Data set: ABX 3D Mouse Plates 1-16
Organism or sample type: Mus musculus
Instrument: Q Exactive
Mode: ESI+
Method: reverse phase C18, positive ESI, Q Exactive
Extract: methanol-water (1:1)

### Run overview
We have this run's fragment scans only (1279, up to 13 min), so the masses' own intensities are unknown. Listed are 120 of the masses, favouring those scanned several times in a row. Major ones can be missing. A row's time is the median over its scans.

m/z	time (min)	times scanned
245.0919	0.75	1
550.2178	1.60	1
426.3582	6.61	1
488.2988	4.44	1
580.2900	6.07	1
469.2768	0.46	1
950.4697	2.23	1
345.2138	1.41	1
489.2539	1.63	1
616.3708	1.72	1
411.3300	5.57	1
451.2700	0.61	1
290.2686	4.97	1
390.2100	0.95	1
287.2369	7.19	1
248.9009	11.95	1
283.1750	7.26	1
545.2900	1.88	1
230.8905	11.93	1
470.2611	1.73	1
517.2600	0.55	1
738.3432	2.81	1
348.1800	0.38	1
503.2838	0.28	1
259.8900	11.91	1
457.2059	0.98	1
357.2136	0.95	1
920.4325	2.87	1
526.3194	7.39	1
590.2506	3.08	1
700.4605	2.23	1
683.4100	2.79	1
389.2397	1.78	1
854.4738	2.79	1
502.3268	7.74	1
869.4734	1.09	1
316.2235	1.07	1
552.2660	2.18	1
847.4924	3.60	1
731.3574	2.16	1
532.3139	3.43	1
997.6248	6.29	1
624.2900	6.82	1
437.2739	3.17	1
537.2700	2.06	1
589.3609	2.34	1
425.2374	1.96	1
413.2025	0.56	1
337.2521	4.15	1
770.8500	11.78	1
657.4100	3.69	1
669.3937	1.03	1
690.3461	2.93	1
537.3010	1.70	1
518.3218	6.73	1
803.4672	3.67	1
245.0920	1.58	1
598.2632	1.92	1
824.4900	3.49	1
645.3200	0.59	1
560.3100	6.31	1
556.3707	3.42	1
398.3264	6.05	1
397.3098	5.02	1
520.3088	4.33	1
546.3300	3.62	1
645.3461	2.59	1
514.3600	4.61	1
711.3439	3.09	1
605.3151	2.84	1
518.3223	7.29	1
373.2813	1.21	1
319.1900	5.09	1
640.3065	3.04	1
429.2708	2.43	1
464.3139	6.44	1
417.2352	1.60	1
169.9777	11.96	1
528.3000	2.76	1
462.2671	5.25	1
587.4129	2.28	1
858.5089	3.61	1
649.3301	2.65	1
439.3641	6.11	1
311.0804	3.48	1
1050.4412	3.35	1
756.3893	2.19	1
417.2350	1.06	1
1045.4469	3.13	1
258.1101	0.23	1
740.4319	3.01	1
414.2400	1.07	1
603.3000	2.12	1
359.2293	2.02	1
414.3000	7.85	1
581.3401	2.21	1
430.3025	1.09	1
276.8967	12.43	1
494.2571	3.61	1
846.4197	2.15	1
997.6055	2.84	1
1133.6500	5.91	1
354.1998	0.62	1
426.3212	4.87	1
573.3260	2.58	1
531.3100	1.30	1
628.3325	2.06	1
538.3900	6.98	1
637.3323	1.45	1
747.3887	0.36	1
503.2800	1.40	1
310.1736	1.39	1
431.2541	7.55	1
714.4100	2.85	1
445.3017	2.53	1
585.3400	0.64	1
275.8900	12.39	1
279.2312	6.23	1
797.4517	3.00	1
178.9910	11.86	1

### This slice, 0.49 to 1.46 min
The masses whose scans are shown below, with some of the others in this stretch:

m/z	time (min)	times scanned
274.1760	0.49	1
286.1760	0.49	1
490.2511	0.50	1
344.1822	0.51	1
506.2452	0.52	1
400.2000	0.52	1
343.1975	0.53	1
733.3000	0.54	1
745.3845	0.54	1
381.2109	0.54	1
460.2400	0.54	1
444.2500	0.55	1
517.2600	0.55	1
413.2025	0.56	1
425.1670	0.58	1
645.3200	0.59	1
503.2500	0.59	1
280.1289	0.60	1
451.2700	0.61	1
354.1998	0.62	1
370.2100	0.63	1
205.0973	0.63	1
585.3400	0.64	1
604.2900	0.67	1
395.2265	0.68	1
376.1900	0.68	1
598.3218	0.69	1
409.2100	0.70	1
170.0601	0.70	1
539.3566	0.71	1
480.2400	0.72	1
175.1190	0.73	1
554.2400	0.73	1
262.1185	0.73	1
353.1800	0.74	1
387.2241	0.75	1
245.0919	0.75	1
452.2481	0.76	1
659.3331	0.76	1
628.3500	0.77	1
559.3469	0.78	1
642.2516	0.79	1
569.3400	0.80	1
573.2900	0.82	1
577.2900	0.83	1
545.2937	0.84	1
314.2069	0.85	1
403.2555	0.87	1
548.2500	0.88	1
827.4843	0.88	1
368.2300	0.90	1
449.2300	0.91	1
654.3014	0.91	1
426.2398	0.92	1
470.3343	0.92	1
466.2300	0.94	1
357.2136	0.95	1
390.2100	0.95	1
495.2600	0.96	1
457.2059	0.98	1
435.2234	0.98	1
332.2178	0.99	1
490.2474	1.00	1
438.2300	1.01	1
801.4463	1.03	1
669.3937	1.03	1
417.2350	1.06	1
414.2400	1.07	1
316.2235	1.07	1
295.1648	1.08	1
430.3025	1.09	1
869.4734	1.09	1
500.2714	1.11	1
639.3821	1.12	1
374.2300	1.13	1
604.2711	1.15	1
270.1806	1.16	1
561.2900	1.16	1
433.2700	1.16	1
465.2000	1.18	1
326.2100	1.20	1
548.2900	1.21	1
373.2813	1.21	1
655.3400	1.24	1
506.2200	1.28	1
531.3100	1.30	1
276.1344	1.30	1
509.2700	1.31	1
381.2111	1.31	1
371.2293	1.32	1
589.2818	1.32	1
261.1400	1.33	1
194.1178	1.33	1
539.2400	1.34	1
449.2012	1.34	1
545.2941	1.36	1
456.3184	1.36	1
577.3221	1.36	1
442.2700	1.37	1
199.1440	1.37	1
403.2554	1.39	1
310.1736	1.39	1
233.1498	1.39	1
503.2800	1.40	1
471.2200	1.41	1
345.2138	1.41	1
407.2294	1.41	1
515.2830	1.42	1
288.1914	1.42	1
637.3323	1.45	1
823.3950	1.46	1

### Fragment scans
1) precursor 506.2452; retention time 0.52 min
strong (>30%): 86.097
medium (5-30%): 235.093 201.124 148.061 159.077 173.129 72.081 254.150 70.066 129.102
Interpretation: Ion formula probably C20H36N5O10+. Confidence 0.65.
Assigned peaks:
- 70.066 = C4H8N+
- 72.081 = C4H10N+
- 86.097 = C5H12N+
- 148.061 = C5H10NO4+
- 159.077 = C6H11N2O3+
- 173.129 = C8H17N2O2+
- 201.124 = C9H17N2O3+
- 235.093 = C8H15N2O6+
- 254.150 = C12H20N3O3+

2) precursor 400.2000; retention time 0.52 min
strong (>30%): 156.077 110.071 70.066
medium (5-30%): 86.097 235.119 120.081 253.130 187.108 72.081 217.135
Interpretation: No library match. No confident formula. Fragments with one fitting formula: 156.077 C6H10N3O2+, 120.081 C8H10N+, 110.071 C5H8N3+, 86.097 C5H12N+, 72.081 C4H10N+, 70.066 C4H8N+.

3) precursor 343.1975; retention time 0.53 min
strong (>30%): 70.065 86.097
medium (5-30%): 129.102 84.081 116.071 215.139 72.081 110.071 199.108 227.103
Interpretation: [M+H]+ of C15H26N4O5; a weak lead is Leu-Asn-Pro, CC(C)CC(N)C(=O)NC(CC(N)=O)C(=O)N1CCCC1C(=O)O or something close to it. Confidence 0.50.
Structure candidates for C15H26N4O5 [M+H]+, most likely first:
- 0.05 Leu-Asn-Pro, CC(C)CC(N)C(=O)NC(CC(N)=O)C(=O)N1CCCC1C(=O)O
- 0.04 Gln-Val-Pro, CC(C)C(NC(=O)C(N)CCC(N)=O)C(=O)N1CCCC1C(=O)O
- 0.04 Asn-Ile-Pro, CCC(C)C(NC(=O)C(N)CC(N)=O)C(=O)N1CCCC1C(=O)O
- 0.87 not listed
Assigned peaks:
- 70.065 = C4H8N+
- 72.081 = C4H10N+
- 84.081 = C5H10N+
- 86.097 = C5H12N+
- 110.071 = C5H8N3+
- 116.071 = C5H10NO2+
- 199.108 = C9H15N2O3+
- 215.139 = C10H19N2O3+
- 227.103 = C10H15N2O4+

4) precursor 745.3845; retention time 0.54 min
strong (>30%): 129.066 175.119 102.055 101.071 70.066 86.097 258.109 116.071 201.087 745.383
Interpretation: Ion C30H53N10O12+, likely [M+H]+ of C30H52N10O12; structure open. Confidence 0.88.
Assigned peaks:
- 70.066 = C4H8N+
- 86.097 = C5H12N+
- 101.071 = C4H9N2O+
- 102.055 = C4H8NO2+
- 116.071 = C5H10NO2+
- 129.066 = C5H9N2O2+
- 175.119 = C6H15N4O2+
- 201.087 = C8H13N2O4+
- 258.109 = C10H16N3O5+
- 745.383 = C30H53N10O12+ precursor

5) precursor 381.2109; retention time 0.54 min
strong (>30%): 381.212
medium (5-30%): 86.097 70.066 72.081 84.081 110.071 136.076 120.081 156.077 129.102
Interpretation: Ion formula probably C16H30N4NaO5+. This ion alone may not settle the call. Confidence 0.72.
Assigned peaks:
- 70.066 = C4H8N+
- 72.081 = C4H10N+
- 84.081 = C5H10N+
- 86.097 = C5H12N+
- 110.071 = C5H8N3+
- 120.081 = C8H10N+
- 136.076 = C8H10NO+
- 156.077 = C6H10N3O2+
- 381.212 = C16H30N4NaO5+ precursor

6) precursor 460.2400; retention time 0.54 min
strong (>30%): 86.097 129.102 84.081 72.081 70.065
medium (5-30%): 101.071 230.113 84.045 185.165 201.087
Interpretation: Ion C19H34N5O8+, likely [M+H]+ of C19H33N5O8; structure open. Confidence 0.88.
Assigned peaks:
- 70.065 = C4H8N+
- 72.081 = C4H10N+
- 84.045 = C4H6NO+
- 84.081 = C5H10N+
- 86.097 = C5H12N+
- 101.071 = C4H9N2O+
- 185.165 = C10H21N2O+
- 201.087 = C8H13N2O4+
- 230.113 = C9H16N3O4+

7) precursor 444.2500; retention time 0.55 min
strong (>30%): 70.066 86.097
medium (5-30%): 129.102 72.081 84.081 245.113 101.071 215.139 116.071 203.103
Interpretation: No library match. Candidate ion formulas, none certain: C24H34N3O5+, score 0.40. Fragments with one fitting formula: 116.071 C5H10NO2+, 101.071 C4H9N2O+, 86.097 C5H12N+, 84.081 C5H10N+, 72.081 C4H10N+, 70.066 C4H8N+.

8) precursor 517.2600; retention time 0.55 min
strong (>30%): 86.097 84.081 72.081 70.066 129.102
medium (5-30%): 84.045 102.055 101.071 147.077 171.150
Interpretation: Ion formula probably C21H37N6O9+. This scan alone may not settle the call. Confidence 0.83.
Assigned peaks:
- 70.066 = C4H8N+
- 72.081 = C4H10N+
- 84.045 = C4H6NO+
- 84.081 = C5H10N+
- 86.097 = C5H12N+
- 101.071 = C4H9N2O+
- 102.055 = C4H8NO2+
- 147.077 = C5H11N2O3+
- 171.150 = C9H19N2O+

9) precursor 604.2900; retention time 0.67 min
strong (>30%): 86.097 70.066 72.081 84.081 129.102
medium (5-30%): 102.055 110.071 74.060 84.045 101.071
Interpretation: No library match. No confident formula. Fragments with one fitting formula: 110.071 C5H8N3+, 102.055 C4H8NO2+, 101.071 C4H9N2O+, 86.097 C5H12N+, 84.081 C5H10N+, 84.045 C4H6NO+, 74.060 C3H8NO+, 72.081 C4H10N+, 70.066 C4H8N+.

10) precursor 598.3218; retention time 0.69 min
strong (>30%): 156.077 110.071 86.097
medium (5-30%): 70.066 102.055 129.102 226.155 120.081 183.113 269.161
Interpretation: Ion C26H44N7O9+, likely [M+H]+ of C26H43N7O9; structure open. Confidence 0.97.
Assigned peaks:
- 70.066 = C4H8N+
- 86.097 = C5H12N+
- 102.055 = C4H8NO2+
- 110.071 = C5H8N3+
- 120.081 = C8H10N+
- 156.077 = C6H10N3O2+
- 183.113 = C9H15N2O2+
- 226.155 = C11H20N3O2+
- 269.161 = C12H21N4O3+

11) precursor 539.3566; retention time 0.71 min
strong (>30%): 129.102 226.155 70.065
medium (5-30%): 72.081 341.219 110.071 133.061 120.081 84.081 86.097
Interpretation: Ion C26H47N6O6+, likely [M+H]+ of C26H46N6O6; structure open. Confidence 0.74.
Structure candidates for C26H46N6O6 [M+H]+, most likely first:
- 0.17 CC(C)C(N)C(=O)NC(C(=O)N1CCCC1C(=O)NC(CCCCN)C(=O)N1CCCC1C(=O)O)C(C)C (in silico)
- 0.83 not listed
Assigned peaks:
- 70.065 = C4H8N+
- 72.081 = C4H10N+
- 84.081 = C5H10N+
- 86.097 = C5H12N+
- 110.071 = C5H8N3+
- 120.081 = C8H10N+
- 133.061 = C4H9N2O3+
- 226.155 = C11H20N3O2+
- 341.219 = C16H29N4O4+

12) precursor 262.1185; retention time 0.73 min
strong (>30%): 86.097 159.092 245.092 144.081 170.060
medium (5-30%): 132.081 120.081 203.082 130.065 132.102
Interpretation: Trp-gly, NC(Cc1c[nH]c2ccccc12)C(=O)NCC(=O)O or a close isomer (C13H15N3O3, [M+H]+). Confidence 0.93. Class: Carboxylic acids and derivatives.
Structure candidates for C13H15N3O3 [M+H]+, most likely first:
- 0.46 Trp-gly, NC(Cc1c[nH]c2ccccc12)C(=O)NCC(=O)O
- 0.54 not listed
Assigned peaks:
- 86.097 = C5H12N+
- 120.081 = C8H10N+
- 130.065 = C9H8N+
- 132.081 = C9H10N+
- 144.081 = C10H10N+
- 159.092 = C10H11N2+
- 170.060 = C11H8NO+
- 203.082 = C11H11N2O2+
- 245.092 = C13H13N2O3+

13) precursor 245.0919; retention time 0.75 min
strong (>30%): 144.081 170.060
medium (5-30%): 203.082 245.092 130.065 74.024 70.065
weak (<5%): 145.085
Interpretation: Appears at about the same time as scan 12, and the two masses fit one molecule, C13H15N3O3, as [M+H]+ there and [M+H-NH3]+ here. So this ion is probably C13H13N2O3+.
Assigned peaks:
- 70.065 = C4H8N+
- 74.024 = C2H4NO2+
- 130.065 = C9H8N+
- 144.081 = C10H10N+
- 170.060 = C11H8NO+
- 203.082 = C11H11N2O2+
- 245.092 = C13H13N2O3+ precursor

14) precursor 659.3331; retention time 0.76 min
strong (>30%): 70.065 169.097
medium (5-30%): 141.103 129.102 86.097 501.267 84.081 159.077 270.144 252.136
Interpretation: Ion C27H47N8O11+, likely [M+H]+ of C27H46N8O11; structure open. Confidence 0.81.
Assigned peaks:
- 70.065 = C4H8N+
- 84.081 = C5H10N+
- 86.097 = C5H12N+
- 141.103 = C7H13N2O+
- 159.077 = C6H11N2O3+
- 169.097 = C8H13N2O2+
- 270.144 = C12H20N3O4+
- 501.267 = C21H37N6O8+

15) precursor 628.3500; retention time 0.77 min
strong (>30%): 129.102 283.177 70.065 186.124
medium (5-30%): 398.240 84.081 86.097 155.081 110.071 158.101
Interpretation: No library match. No confident formula. Fragments with one fitting formula: 110.071 C5H8N3+, 86.097 C5H12N+, 84.081 C5H10N+, 70.065 C4H8N+.

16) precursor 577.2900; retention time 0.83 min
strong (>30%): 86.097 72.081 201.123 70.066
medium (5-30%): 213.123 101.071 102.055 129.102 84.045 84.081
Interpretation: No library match. Candidate ion formulas, none certain: C33H41N2O7+, score 0.11. Fragments with one fitting formula: 102.055 C4H8NO2+, 101.071 C4H9N2O+, 86.097 C5H12N+, 84.081 C5H10N+, 84.045 C4H6NO+, 72.081 C4H10N+, 70.066 C4H8N+.

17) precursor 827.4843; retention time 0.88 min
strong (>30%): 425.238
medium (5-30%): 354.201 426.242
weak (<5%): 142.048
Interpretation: Ion C36H68N8NaO12+, likely [2M+Na]+ of C18H34N4O6; structure open. This ion alone may not settle the call. Confidence 0.92.

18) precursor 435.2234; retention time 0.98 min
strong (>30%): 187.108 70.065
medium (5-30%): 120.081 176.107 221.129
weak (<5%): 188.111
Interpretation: Ion C21H31N4O6+, likely [M+H]+ of C21H30N4O6; structure open. Confidence 0.99. Class: Polypeptides.
Structure candidates for C21H30N4O6 [M+H]+, most likely first:
- 0.11 CC(NC(=O)C1CCCN1C(=O)C(Cc1ccccc1)NC(=O)C(N)C(C)O)C(=O)O (in silico)
- 0.05 CC(NC(=O)C1CCCN1C(=O)C(NC(=O)C(N)Cc1ccccc1)C(C)O)C(=O)O (in silico)
- 0.84 not listed
Assigned peaks:
- 70.065 = C4H8N+
- 120.081 = C8H10N+
- 176.107 = C11H14NO+
- 187.108 = C8H15N2O3+
- 221.129 = C12H17N2O2+

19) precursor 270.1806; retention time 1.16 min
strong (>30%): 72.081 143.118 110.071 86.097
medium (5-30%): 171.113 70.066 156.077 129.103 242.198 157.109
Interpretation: Ion formula C13H24N3O3+; adduct and structure open. May be an in-source fragment. Confidence 0.91.
Assigned peaks:
- 70.066 = C4H8N+
- 72.081 = C4H10N+
- 86.097 = C5H12N+
- 110.071 = C5H8N3+
- 143.118 = C7H15N2O+
- 156.077 = C6H10N3O2+
- 171.113 = C8H15N2O2+

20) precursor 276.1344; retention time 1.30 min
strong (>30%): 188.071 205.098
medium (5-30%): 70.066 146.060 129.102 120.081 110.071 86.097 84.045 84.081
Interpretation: [M+H]+ of C14H17N3O3; probably Alanyl-tryptophan, CC(N)C(=O)NC(Cc1c[nH]c2ccccc12)C(=O)O or a near isomer. Confidence 0.71.
Assigned peaks:
- 70.066 = C4H8N+
- 84.045 = C4H6NO+
- 84.081 = C5H10N+
- 86.097 = C5H12N+
- 110.071 = C5H8N3+
- 120.081 = C8H10N+
- 146.060 = C9H8NO+
- 188.071 = C11H10NO2+
- 205.098 = C11H13N2O2+

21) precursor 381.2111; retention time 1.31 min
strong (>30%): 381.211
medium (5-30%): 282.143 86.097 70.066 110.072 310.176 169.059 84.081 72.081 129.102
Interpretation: Ion C16H30N4NaO5+, likely [M+Na]+ of C16H30N4O5; structure open. This ion alone may not settle the call. Confidence 0.86.
Assigned peaks:
- 70.066 = C4H8N+
- 72.081 = C4H10N+
- 84.081 = C5H10N+
- 86.097 = C5H12N+
- 110.072 = C5H8N3+
- 169.059 = C5H10N2NaO3+
- 282.143 = C11H21N3NaO4+
- 310.176 = C15H24N3O4+
- 381.211 = C16H30N4NaO5+ precursor

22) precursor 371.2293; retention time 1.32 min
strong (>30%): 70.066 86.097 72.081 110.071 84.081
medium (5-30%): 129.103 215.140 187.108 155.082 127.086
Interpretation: Ion C17H31N4O5+, likely [M+H]+ of C17H30N4O5; structure open. This scan alone may not settle the call. Confidence 0.83.
Assigned peaks:
- 70.066 = C4H8N+
- 72.081 = C4H10N+
- 84.081 = C5H10N+
- 86.097 = C5H12N+
- 110.071 = C5H8N3+
- 127.086 = C6H11N2O+
- 155.082 = C7H11N2O2+
- 187.108 = C8H15N2O3+
- 215.140 = C10H19N2O3+

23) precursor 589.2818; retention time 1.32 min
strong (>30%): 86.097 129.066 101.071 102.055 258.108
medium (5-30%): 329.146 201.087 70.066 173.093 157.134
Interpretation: Ion C24H41N6O11+, likely [M+H]+ of C24H40N6O11; structure open. Confidence 0.89.
Assigned peaks:
- 70.066 = C4H8N+
- 86.097 = C5H12N+
- 101.071 = C4H9N2O+
- 102.055 = C4H8NO2+
- 129.066 = C5H9N2O2+
- 157.134 = C8H17N2O+
- 173.093 = C7H13N2O3+
- 201.087 = C8H13N2O4+
- 258.108 = C10H16N3O5+

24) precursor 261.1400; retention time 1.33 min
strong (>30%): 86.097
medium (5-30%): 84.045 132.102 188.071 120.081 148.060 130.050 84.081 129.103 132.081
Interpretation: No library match. No confident formula. Fragments with one fitting formula: 132.102 C6H14NO2+, 120.081 C8H10N+, 86.097 C5H12N+, 84.081 C5H10N+, 84.045 C4H6NO+.

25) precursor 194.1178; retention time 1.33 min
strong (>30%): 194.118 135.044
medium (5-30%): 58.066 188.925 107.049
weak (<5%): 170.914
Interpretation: Tentatively (4-carboxyphenyl)methyl-trimethylazanium, C[N+](C)(C)Cc1ccc(C(=O)O)cc1 (C11H16NO2, [M]+). Confidence 0.57.
Structure candidates for C11H16NO2 [M]+, most likely first:
- 0.57 (4-carboxyphenyl)methyl-trimethylazanium, C[N+](C)(C)Cc1ccc(C(=O)O)cc1
- 0.06 (3-carboxyphenyl)methyl-trimethylazanium, C[N+](C)(C)Cc1cccc(C(=O)O)c1
- 0.37 not listed
Assigned peaks:
- 58.066 = C3H8N+
- 107.049 = C7H7O+
- 135.044 = C8H7O2+
- 194.118 = C11H16NO2+ precursor

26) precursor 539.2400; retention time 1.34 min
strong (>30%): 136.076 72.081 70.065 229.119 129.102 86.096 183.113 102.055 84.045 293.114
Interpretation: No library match. Candidate ion formulas, none certain: C29H35N2O8+, score 0.09. Fragments with one fitting formula: 136.076 C8H10NO+, 102.055 C4H8NO2+, 86.096 C5H12N+, 84.045 C4H6NO+, 72.081 C4H10N+, 70.065 C4H8N+.

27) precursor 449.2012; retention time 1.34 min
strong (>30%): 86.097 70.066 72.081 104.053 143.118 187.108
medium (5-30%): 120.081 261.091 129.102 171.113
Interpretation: Ion C19H30N4NaO7+, likely [M+Na]+ of C19H30N4O7; structure open. This scan alone may not settle the call. Confidence 0.82.
Assigned peaks:
- 70.066 = C4H8N+
- 72.081 = C4H10N+
- 86.097 = C5H12N+
- 120.081 = C8H10N+
- 143.118 = C7H15N2O+
- 171.113 = C8H15N2O2+
- 187.108 = C8H15N2O3+

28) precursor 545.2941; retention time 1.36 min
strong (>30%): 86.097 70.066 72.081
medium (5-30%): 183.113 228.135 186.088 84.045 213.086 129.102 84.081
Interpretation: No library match. No confident formula. Fragments with one fitting formula: 86.097 C5H12N+, 84.081 C5H10N+, 84.045 C4H6NO+, 72.081 C4H10N+, 70.066 C4H8N+.

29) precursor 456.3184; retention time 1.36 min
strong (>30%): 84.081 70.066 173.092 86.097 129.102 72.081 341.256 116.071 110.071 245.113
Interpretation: Ion C22H42N5O5+, likely [M+H]+ of C22H41N5O5; structure open. Confidence 0.96.
Assigned peaks:
- 70.066 = C4H8N+
- 72.081 = C4H10N+
- 84.081 = C5H10N+
- 86.097 = C5H12N+
- 110.071 = C5H8N3+
- 116.071 = C5H10NO2+
- 173.092 = C7H13N2O3+
- 245.113 = C10H17N2O5+
- 341.256 = C17H33N4O3+

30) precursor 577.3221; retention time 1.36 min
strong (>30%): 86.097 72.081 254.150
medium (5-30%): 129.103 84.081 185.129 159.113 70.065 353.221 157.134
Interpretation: Ion formula probably C24H45N6O10+. This ion alone may not settle the call. Confidence 0.58.
Assigned peaks:
- 70.065 = C4H8N+
- 72.081 = C4H10N+
- 84.081 = C5H10N+
- 86.097 = C5H12N+
- 157.134 = C8H17N2O+
- 159.113 = C7H15N2O2+
- 185.129 = C9H17N2O2+
- 254.150 = C12H20N3O3+
- 353.221 = C19H31NO5+•

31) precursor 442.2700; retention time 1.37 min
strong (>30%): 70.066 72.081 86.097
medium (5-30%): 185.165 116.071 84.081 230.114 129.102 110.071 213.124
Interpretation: Ion formula probably C25H36N3O4+. This spectrum alone may not be enough to confirm it. Confidence 0.59.
Assigned peaks:
- 70.066 = C4H8N+
- 72.081 = C4H10N+
- 84.081 = C5H10N+
- 86.097 = C5H12N+
- 110.071 = C5H8N3+
- 116.071 = C5H10NO2+
- 185.165 = C10H21N2O+
- 213.124 = C10H17N2O3+
- 230.114 = C9H16N3O4+

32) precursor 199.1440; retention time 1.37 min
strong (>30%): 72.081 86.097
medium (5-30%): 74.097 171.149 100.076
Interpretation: Ion formula C10H19N2O2+; adduct and structure open. Confidence 1.00.
Assigned peaks:
- 72.081 = C4H10N+
- 74.097 = C4H12N+
- 86.097 = C5H12N+
- 100.076 = C5H10NO+
- 171.149 = C9H19N2O+

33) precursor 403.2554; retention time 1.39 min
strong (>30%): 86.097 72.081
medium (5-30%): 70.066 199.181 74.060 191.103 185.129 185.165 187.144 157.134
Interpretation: Ion C18H35N4O6+, likely [M+H]+ of C18H34N4O6; structure open. Confidence 0.93.
Assigned peaks:
- 70.066 = C4H8N+
- 72.081 = C4H10N+
- 74.060 = C3H8NO+
- 86.097 = C5H12N+
- 157.134 = C8H17N2O+
- 185.129 = C9H17N2O2+
- 185.165 = C10H21N2O+
- 187.144 = C9H19N2O2+
- 191.103 = C7H15N2O4+
- 199.181 = C11H23N2O+

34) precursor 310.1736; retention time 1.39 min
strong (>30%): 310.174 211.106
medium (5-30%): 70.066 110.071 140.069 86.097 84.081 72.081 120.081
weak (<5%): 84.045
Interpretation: Ion C13H25N3NaO4+, likely [M+Na]+ of C13H25N3O4; structure open. Confidence 0.92.
Structure candidates for C13H25N3O4 [M+Na]+, most likely first:
- 0.13 Gly-Ile-Val, CCC(C)C(NC(=O)CN)C(=O)NC(C(=O)O)C(C)C
- 0.04 Gly-Leu-Val, CC(C)CC(NC(=O)CN)C(=O)NC(C(=O)O)C(C)C
- 0.03 Ile-Gly-Val, CCC(C)C(N)C(=O)NCC(=O)NC(C(=O)O)C(C)C
- 0.80 not listed
Assigned peaks:
- 70.066 = C4H8N+
- 72.081 = C4H10N+
- 84.045 = C4H6NO+
- 84.081 = C5H10N+
- 86.097 = C5H12N+
- 110.071 = C5H8N3+
- 120.081 = C8H10N+
- 140.069 = C5H11NNaO2+
- 211.106 = C8H16N2NaO3+
- 310.174 = C13H25N3NaO4+ precursor

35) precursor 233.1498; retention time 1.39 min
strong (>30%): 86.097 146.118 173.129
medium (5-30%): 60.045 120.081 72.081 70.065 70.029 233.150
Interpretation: Level 3: related to the [M+H]+ ion of Ser-Ile, CCC(C)C(NC(=O)C(N)CO)C(=O)O, with +CH2 (+14.0157 Da). 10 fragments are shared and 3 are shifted. Formula C10H20N2O4, [M+H]+. Likely change: one more CH2 (methylated form or homolog). The formula is firmer than the structure.
Assigned peaks:
- 60.045 = C2H6NO+
- 70.065 = C4H8N+
- 72.081 = C4H10N+
- 86.097 = C5H12N+
- 146.118 = C7H16NO2+
- 173.129 = C8H17N2O2+
- 233.150 = C10H21N2O4+ precursor

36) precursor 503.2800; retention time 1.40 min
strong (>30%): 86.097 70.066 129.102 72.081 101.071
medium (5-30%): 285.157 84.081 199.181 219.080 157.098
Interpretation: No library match. No confident formula. Fragments with one fitting formula: 157.098 C7H13N2O2+, 101.071 C4H9N2O+, 86.097 C5H12N+, 84.081 C5H10N+, 72.081 C4H10N+, 70.066 C4H8N+.

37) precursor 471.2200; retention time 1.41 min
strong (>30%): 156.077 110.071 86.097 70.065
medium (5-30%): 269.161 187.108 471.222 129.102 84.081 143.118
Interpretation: Ion C19H31N6O8+, likely [M+H]+ of C19H30N6O8; structure open. Confidence 0.92. Class: Polypeptides.
Structure candidates for C19H30N6O8 [M+H]+, most likely first:
- 0.05 CC(C)CC(NC(=O)C(CC(=O)O)NC(=O)C(N)CO)C(=O)NC(Cc1cnc[nH]1)C(=O)O (in silico)
- 0.05 CCC(C)C(NC(=O)C(CC(=O)O)NC(=O)C(N)CO)C(=O)NC(Cc1cnc[nH]1)C(=O)O (in silico)
- 0.90 not listed
Assigned peaks:
- 70.065 = C4H8N+
- 84.081 = C5H10N+
- 86.097 = C5H12N+
- 110.071 = C5H8N3+
- 143.118 = C7H15N2O+
- 156.077 = C6H10N3O2+
- 187.108 = C8H15N2O3+
- 269.161 = C12H21N4O3+
- 471.222 = C19H31N6O8+ precursor

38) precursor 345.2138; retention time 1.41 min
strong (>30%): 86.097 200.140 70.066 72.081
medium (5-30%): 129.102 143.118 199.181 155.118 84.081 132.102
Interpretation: Ion C15H29N4O5+, likely [M+H]+ of C15H28N4O5; structure open. Confidence 0.93.
Assigned peaks:
- 70.066 = C4H8N+
- 72.081 = C4H10N+
- 84.081 = C5H10N+
- 86.097 = C5H12N+
- 132.102 = C6H14NO2+
- 143.118 = C7H15N2O+
- 155.118 = C8H15N2O+
- 199.181 = C11H23N2O+
- 200.140 = C9H18N3O2+

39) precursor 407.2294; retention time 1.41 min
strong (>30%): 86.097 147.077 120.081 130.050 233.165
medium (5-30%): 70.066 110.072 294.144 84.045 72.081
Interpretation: [M+H]+ of C20H30N4O5; a weak lead is Leu-Phe-Gln, CC(C)CC(N)C(=O)NC(Cc1ccccc1)C(=O)NC(CCC(N)=O)C(=O)O or something close to it. Confidence 0.53.
Structure candidates for C20H30N4O5 [M+H]+, most likely first:
- 0.21 Leu-Phe-Gln, CC(C)CC(N)C(=O)NC(Cc1ccccc1)C(=O)NC(CCC(N)=O)C(=O)O
- 0.18 Ile-Phe-Gln, CCC(C)C(N)C(=O)NC(Cc1ccccc1)C(=O)NC(CCC(N)=O)C(=O)O
- 0.61 not listed
Assigned peaks:
- 70.066 = C4H8N+
- 72.081 = C4H10N+
- 84.045 = C4H6NO+
- 86.097 = C5H12N+
- 110.072 = C5H8N3+
- 120.081 = C8H10N+
- 130.050 = C5H8NO3+
- 147.077 = C5H11N2O3+
- 233.165 = C14H21N2O+
- 294.144 = C14H20N3O4+

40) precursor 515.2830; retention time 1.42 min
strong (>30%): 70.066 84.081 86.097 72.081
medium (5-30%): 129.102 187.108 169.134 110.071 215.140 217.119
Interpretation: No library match. Candidate ion formulas, none certain: C22H39N6O8+, score 0.13. Fragments with one fitting formula: 169.134 C9H17N2O+, 110.071 C5H8N3+, 86.097 C5H12N+, 84.081 C5H10N+, 72.081 C4H10N+, 70.066 C4H8N+.

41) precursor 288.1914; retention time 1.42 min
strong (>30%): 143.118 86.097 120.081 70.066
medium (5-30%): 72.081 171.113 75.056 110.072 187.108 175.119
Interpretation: Elutes with scan 34, and the two masses fit one molecule, C13H25N3O4, as [M+Na]+ there and [M+H]+ here. That would make the ion C13H26N3O4+.
Assigned peaks:
- 70.066 = C4H8N+
- 72.081 = C4H10N+
- 75.056 = C2H7N2O+
- 86.097 = C5H12N+
- 110.072 = C5H8N3+
- 120.081 = C8H10N+
- 143.118 = C7H15N2O+
- 171.113 = C8H15N2O2+
- 187.108 = C8H15N2O3+

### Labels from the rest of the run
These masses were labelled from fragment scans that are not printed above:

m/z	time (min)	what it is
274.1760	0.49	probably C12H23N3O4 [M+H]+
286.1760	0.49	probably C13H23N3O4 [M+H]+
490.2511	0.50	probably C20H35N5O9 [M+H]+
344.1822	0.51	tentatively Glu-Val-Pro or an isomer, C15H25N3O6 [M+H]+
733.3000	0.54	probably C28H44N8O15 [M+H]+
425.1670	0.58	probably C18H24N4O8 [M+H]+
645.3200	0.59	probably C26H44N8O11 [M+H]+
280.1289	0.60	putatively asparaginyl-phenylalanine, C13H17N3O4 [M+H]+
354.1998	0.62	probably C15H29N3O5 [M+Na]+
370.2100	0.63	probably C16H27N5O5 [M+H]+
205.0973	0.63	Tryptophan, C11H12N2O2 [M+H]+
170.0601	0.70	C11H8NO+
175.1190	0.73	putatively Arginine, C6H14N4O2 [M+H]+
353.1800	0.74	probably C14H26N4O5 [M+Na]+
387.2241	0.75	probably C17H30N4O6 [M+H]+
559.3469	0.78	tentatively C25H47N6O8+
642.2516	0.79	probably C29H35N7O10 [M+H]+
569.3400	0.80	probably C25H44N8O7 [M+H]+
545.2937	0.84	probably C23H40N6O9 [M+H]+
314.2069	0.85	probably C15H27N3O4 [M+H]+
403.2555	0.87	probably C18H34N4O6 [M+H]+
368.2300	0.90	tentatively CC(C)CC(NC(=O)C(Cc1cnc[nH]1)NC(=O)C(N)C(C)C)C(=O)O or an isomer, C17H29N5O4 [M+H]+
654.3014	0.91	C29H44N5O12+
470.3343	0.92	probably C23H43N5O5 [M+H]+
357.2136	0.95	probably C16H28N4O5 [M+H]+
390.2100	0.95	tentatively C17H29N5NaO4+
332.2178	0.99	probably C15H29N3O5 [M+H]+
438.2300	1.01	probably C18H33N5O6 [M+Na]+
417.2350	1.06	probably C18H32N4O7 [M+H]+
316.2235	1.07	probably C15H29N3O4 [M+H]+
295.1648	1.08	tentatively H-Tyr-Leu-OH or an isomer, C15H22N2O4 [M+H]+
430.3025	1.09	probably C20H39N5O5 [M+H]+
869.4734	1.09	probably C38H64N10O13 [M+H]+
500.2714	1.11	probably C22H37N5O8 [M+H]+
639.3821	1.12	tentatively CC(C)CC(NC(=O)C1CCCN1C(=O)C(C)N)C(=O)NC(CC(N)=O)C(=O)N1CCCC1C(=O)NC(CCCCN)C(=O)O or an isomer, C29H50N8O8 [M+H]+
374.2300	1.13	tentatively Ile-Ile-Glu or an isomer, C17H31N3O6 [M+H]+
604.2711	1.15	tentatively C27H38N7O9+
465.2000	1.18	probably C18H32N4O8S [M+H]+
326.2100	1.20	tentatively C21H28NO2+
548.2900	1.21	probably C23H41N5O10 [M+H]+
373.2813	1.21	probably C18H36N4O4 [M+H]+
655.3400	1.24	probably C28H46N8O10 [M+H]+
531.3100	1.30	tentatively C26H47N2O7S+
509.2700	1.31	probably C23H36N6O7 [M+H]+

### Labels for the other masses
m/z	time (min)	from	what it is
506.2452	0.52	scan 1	tentatively C20H36N5O10+
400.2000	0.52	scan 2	not assigned
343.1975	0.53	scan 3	tentatively Leu-Asn-Pro or an isomer, C15H26N4O5 [M+H]+
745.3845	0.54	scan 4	probably C30H52N10O12 [M+H]+
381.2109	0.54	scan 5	tentatively C16H30N4NaO5+
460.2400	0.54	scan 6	probably C19H33N5O8 [M+H]+
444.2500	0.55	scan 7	not assigned
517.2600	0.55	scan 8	tentatively C21H37N6O9+
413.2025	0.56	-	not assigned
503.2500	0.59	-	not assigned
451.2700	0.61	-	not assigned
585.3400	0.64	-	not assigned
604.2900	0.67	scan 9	not assigned
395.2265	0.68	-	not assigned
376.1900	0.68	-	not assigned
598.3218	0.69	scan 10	probably C26H43N7O9 [M+H]+
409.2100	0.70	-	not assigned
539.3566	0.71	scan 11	probably C26H46N6O6 [M+H]+
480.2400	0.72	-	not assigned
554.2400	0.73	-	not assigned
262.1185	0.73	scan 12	Trp-gly or an isomer, C13H15N3O3 [M+H]+
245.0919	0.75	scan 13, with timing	probably [M+H-NH3]+ of the molecule that gives 262.1185 (Trp-gly or an isomer)
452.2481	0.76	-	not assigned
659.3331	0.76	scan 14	probably C27H46N8O11 [M+H]+
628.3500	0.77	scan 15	not assigned
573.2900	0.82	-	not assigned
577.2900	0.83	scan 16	not assigned
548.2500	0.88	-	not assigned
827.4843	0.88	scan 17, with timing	probably [2M+Na]+ of the molecule that gives 403.2555 (C18H34N4O6)
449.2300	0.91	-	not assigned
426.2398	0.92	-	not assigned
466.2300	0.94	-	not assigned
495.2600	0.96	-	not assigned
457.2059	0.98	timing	probably [M+Na]+ of the molecule that gives 435.2234 (C21H30N4O6)
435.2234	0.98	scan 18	probably C21H30N4O6 [M+H]+
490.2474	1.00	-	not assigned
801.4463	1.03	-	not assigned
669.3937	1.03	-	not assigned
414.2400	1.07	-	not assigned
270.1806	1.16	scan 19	probably C13H24N3O3+
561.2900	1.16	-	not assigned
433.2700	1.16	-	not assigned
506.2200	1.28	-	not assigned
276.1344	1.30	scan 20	likely Alanyl-tryptophan or an isomer, C14H17N3O3 [M+H]+
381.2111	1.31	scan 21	probably C16H30N4O5 [M+Na]+
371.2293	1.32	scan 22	probably C17H30N4O5 [M+H]+
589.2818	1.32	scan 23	probably C24H40N6O11 [M+H]+
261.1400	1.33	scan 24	not assigned
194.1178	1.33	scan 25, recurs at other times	tentatively (4-carboxyphenyl)methyl-trimethylazanium, C11H16NO2 [M]+, usually a lab contaminant (perhaps background, or a peak's tail)
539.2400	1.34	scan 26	not assigned
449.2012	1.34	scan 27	probably C19H30N4O7 [M+Na]+
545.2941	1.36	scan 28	not assigned
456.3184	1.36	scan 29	probably C22H41N5O5 [M+H]+
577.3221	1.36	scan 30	tentatively C24H45N6O10+
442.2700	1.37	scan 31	tentatively C25H36N3O4+
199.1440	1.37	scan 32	C10H19N2O2+
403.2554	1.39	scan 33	probably C18H34N4O6 [M+H]+
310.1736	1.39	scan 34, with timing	probably [M+Na]+ of the molecule that gives 288.1914 (C13H25N3O4)
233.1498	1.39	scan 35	probably C10H20N2O4 [M+H]+
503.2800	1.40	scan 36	not assigned
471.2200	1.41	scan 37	probably C19H30N6O8 [M+H]+
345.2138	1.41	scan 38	probably C15H28N4O5 [M+H]+
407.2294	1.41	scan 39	tentatively Leu-Phe-Gln or an isomer, C20H30N4O5 [M+H]+
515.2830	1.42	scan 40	not assigned
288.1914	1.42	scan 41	probably C13H25N3O4 [M+H]+
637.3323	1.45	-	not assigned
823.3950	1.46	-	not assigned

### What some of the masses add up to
- At 0.73 min, 2 masses probably come from one molecule, Trp-gly or an isomer (C13H15N3O3): 262.1185 [M+H]+ and 245.0919 [M+H-NH3]+.
- At 0.87 min, 2 masses probably come from one molecule, C18H34N4O6: 403.2555 [M+H]+ and 827.4843 [2M+Na]+.
- At 0.98 min, 2 masses probably come from one molecule, C21H30N4O6: 435.2234 [M+H]+ and 457.2059 [M+Na]+.
- At 1.42 min, 2 masses probably come from one molecule, C13H25N3O4: 288.1914 [M+H]+ and 310.1736 [M+Na]+.